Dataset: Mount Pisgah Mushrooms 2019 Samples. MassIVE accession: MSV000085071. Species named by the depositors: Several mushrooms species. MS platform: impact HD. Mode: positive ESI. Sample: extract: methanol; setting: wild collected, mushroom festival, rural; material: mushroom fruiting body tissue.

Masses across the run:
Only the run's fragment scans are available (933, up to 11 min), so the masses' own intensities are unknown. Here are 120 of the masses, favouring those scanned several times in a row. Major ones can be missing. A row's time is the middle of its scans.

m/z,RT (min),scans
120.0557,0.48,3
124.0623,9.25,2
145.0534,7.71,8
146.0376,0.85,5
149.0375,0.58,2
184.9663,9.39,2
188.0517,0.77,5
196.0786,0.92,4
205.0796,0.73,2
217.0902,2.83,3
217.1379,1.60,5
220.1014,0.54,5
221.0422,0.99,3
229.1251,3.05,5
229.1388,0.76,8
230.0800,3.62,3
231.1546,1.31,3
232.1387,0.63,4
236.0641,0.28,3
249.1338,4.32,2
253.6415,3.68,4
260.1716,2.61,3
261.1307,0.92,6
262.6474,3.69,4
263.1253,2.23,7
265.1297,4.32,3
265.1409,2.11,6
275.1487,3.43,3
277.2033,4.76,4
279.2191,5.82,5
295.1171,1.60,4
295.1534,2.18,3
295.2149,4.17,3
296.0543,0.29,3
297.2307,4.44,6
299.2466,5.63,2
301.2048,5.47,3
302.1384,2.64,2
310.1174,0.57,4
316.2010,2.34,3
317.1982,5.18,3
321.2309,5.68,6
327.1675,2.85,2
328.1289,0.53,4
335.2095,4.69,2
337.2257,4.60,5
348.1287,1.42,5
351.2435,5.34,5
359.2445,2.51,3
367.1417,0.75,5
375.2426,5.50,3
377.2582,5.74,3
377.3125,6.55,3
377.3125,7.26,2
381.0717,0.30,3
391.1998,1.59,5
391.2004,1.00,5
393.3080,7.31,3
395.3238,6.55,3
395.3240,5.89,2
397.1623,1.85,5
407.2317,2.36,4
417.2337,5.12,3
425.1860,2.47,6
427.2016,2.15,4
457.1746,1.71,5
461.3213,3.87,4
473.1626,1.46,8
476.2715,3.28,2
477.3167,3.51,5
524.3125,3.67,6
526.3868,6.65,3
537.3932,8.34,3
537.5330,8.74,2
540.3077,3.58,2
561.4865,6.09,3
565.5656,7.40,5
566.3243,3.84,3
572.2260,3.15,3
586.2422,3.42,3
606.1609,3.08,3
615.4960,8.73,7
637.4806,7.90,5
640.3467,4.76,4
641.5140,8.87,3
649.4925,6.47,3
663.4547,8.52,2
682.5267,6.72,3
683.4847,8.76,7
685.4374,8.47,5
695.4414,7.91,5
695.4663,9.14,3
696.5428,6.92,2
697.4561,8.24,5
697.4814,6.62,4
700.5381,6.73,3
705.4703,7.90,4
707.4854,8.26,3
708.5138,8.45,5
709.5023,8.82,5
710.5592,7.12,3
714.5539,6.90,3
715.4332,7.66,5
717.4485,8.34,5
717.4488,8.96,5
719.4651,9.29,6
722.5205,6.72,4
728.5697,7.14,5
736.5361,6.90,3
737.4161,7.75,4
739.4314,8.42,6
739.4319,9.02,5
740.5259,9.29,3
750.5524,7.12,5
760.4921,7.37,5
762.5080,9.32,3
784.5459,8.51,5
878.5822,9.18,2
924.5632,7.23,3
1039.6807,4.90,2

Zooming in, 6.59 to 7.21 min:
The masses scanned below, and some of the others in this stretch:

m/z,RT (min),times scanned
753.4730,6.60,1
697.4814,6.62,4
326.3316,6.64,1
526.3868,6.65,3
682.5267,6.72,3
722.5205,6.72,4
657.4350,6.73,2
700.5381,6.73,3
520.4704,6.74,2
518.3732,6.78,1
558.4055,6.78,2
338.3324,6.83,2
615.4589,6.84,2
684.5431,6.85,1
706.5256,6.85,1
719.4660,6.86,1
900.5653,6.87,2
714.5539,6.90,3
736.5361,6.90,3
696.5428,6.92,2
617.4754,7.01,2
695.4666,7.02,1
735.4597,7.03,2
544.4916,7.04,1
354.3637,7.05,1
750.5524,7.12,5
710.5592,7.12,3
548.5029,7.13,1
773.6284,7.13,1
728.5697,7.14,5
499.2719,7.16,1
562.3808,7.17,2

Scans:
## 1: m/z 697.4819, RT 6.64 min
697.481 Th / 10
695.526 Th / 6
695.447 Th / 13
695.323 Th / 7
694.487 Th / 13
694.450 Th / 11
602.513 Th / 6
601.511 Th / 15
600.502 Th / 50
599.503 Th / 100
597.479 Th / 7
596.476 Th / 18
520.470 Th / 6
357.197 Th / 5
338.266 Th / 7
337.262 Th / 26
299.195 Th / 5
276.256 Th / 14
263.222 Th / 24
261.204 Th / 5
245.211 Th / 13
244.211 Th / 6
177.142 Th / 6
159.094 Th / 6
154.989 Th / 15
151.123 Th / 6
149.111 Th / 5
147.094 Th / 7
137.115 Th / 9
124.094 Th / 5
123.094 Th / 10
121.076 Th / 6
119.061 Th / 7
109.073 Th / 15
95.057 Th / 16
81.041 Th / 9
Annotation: Losses from the precursor: H3PO4 to 599.503. Ion C39H70O8P+, likely [M+H]+ of C39H69O8P; structure open.

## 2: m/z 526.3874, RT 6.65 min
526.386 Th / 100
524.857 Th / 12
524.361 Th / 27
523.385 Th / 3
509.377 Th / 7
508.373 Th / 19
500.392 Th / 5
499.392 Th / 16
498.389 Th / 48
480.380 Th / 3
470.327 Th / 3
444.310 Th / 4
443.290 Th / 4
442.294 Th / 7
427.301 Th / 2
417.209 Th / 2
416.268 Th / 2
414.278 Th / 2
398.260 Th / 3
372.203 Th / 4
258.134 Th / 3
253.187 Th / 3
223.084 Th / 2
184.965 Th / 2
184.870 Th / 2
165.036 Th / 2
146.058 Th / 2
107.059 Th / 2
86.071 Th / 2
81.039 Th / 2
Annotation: Ion formula probably C28H52N3O6+.

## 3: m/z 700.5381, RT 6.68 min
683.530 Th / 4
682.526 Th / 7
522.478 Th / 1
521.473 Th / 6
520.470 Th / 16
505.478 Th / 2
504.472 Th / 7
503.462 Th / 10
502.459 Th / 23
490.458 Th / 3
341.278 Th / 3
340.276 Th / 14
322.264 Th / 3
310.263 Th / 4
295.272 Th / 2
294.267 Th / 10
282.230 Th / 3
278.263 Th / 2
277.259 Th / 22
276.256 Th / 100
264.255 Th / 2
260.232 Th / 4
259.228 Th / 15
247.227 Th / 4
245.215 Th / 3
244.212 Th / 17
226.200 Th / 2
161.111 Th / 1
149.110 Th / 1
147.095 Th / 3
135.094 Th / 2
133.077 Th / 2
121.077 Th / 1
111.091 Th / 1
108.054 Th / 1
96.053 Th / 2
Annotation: Peaks explained: 682.526 C39H72NO8+, 520.470 C33H62NO3+. Ion formula probably C39H74NO9+.

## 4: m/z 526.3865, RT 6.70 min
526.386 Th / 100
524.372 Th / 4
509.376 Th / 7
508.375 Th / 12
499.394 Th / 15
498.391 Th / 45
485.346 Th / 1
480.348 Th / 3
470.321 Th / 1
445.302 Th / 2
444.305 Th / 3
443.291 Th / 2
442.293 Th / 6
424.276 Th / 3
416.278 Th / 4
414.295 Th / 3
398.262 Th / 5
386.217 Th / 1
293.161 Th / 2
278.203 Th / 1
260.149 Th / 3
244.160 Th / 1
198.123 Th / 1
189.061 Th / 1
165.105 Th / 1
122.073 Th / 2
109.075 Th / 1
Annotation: Losses from the precursor: H2O to 508.375, CO to 498.391. Fragment formulas: 508.375 C28H50N3O5+, 498.391 C27H52N3O5+. Ion formula probably C28H52N3O6+. (p = 0.84)

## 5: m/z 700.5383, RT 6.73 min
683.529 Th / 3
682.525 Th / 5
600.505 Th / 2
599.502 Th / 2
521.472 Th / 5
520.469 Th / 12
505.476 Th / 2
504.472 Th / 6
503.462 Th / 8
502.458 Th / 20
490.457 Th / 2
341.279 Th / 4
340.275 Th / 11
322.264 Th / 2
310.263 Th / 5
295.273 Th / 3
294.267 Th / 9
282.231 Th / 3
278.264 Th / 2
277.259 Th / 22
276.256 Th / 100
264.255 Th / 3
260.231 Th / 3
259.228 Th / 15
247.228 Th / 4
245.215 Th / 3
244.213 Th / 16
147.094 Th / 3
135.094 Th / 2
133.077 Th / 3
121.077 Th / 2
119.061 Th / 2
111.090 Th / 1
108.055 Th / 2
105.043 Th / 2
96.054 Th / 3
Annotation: Peaks explained: 682.525 C39H72NO8+, 259.228 C15H31O3+. Ion formula probably C39H74NO9+.

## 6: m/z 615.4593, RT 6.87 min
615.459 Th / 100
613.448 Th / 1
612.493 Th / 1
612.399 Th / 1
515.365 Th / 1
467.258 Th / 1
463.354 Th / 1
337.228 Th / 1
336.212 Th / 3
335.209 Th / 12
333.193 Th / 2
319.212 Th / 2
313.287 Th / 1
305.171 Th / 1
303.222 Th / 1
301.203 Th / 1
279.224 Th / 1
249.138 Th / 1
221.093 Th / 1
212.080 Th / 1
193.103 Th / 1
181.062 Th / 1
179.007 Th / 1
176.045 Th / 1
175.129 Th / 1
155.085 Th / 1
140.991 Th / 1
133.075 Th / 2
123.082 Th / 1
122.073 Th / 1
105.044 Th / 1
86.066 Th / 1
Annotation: Low-mass fragments fit 133.075 C8H9N2+, 105.044 C6H5N2+. No confident formula. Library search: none.

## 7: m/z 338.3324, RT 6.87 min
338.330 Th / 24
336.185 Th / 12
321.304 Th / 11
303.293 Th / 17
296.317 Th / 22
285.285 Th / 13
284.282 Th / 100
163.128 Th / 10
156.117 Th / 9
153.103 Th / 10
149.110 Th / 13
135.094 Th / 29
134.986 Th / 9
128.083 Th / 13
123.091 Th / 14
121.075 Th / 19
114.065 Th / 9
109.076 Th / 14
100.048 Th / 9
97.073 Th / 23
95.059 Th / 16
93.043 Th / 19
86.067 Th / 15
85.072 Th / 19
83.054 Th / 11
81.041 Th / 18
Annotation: Losses from the precursor: NH3 to 321.304. Low-mass fragments fit 123.091 C7H11N2+, 109.076 C6H9N2+. No confident formula. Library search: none.

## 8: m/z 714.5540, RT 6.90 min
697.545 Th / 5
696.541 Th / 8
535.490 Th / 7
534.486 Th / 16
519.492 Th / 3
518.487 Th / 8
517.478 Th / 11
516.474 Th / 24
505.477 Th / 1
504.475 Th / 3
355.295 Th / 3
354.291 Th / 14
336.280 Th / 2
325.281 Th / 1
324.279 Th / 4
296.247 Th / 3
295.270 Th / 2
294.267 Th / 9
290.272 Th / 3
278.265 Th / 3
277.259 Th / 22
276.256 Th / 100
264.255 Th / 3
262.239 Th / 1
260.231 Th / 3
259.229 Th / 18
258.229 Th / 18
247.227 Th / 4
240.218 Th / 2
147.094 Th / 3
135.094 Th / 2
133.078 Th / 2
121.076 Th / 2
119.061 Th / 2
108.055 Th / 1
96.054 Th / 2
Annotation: Ion formula probably C40H76NO9+.

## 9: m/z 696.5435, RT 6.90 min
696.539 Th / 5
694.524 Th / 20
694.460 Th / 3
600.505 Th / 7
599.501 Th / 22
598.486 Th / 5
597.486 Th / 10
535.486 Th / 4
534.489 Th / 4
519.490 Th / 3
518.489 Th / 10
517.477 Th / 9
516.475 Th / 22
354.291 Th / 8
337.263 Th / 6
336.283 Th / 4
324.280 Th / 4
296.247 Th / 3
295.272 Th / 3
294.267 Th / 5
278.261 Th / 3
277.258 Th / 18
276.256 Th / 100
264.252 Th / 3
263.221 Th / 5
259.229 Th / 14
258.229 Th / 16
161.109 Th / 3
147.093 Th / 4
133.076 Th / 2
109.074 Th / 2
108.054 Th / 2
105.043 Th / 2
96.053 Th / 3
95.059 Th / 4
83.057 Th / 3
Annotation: Ion formula probably C40H74NO8+. This ion alone may not settle the call.

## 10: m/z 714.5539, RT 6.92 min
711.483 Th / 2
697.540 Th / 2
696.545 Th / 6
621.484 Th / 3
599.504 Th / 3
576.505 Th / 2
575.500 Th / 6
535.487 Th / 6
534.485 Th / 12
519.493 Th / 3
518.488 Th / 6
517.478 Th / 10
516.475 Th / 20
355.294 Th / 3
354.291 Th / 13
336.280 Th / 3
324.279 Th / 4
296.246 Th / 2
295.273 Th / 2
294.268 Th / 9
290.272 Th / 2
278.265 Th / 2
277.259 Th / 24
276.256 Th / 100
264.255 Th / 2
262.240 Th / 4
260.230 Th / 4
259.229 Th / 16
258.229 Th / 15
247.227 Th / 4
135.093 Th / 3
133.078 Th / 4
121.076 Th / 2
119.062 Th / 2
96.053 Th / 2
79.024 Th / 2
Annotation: Ion formula probably C40H76NO9+.

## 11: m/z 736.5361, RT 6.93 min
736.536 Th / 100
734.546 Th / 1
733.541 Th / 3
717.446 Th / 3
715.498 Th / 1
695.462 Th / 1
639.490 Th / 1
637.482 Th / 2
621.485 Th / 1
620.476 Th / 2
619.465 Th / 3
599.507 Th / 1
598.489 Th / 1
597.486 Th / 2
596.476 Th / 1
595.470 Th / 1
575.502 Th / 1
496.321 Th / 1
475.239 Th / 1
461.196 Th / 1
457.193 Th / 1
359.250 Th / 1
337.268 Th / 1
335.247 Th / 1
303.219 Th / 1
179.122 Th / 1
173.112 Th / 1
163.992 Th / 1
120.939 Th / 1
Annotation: Ion formula probably C40H75NNaO9+. This ion alone may not settle the call.

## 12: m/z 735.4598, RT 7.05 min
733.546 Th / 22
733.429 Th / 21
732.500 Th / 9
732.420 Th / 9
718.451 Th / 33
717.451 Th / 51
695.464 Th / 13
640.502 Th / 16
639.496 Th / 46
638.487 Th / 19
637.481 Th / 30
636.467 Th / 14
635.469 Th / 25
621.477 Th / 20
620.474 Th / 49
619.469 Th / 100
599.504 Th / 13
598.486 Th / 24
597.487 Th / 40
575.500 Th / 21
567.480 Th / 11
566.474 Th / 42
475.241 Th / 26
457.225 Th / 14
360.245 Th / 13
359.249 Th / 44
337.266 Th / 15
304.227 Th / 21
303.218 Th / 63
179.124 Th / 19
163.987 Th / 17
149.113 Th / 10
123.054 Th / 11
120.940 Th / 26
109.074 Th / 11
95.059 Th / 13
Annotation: Losses from the precursor: H3PO4 to 637.481. Ion formula probably C39H69NaO9P+. This scan alone may not settle the call.

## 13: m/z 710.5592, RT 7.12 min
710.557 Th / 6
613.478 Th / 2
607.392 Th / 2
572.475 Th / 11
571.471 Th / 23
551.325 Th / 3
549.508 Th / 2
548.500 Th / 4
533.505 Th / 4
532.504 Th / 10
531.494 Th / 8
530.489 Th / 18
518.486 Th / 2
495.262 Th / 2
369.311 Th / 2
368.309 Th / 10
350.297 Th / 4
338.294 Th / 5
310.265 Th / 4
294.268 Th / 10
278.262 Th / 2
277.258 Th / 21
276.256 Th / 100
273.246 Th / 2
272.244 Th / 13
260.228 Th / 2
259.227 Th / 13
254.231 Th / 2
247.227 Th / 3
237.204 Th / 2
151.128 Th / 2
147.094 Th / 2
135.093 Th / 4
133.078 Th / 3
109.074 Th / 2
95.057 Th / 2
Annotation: Ion formula probably C41H76NO8+. This scan alone may not settle the call.

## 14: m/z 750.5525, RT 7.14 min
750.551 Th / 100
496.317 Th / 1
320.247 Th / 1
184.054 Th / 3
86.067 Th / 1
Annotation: Ion formula probably C41H77NNaO9+. This scan alone may not settle the call.

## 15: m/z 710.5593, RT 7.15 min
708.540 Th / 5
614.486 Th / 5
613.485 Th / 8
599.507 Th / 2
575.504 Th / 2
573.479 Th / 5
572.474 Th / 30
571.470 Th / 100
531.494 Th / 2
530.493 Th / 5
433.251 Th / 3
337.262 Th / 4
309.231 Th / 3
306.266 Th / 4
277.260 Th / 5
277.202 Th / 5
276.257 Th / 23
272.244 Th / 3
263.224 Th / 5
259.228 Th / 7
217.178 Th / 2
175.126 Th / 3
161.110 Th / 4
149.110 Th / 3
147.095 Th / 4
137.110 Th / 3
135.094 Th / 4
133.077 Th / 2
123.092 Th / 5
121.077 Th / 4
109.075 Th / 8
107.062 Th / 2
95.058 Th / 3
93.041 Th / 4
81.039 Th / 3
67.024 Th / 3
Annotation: Ion formula probably C41H76NO8+. This scan alone may not settle the call. Some main peaks are unassigned, so the spectrum may be mixed.

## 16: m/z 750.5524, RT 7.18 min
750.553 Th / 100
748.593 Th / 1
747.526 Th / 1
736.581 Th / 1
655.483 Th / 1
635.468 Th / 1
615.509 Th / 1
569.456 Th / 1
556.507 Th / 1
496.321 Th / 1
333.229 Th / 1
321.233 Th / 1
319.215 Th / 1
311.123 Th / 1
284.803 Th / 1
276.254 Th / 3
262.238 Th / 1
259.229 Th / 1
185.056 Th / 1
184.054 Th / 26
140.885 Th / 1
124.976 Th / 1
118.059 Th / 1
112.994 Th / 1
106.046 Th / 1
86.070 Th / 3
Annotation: Ion formula probably C43H76NO9+. This scan alone may not settle the call.

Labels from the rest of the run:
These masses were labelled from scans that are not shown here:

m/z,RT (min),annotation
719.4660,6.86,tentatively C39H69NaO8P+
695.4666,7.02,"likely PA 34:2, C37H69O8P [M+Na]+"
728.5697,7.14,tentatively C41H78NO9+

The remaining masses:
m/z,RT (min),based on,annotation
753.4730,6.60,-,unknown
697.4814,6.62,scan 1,probably C39H69O8P [M+H]+
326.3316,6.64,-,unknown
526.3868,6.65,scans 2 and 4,tentatively C28H52N3O6+
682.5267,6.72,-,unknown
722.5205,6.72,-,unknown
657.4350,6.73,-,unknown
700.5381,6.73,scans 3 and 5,tentatively C39H74NO9+
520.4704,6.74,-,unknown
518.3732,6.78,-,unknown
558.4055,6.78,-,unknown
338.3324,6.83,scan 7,unknown
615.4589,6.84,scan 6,unknown
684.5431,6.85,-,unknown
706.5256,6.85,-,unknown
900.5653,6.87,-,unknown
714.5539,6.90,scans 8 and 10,tentatively C40H76NO9+
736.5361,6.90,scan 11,tentatively C40H75NNaO9+
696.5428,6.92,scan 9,tentatively C40H74NO8+
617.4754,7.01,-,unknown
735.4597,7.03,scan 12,tentatively C39H69NaO9P+
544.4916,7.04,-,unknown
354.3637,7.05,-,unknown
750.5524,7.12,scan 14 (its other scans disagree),tentatively C41H77NNaO9+
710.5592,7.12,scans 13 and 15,tentatively C41H76NO8+
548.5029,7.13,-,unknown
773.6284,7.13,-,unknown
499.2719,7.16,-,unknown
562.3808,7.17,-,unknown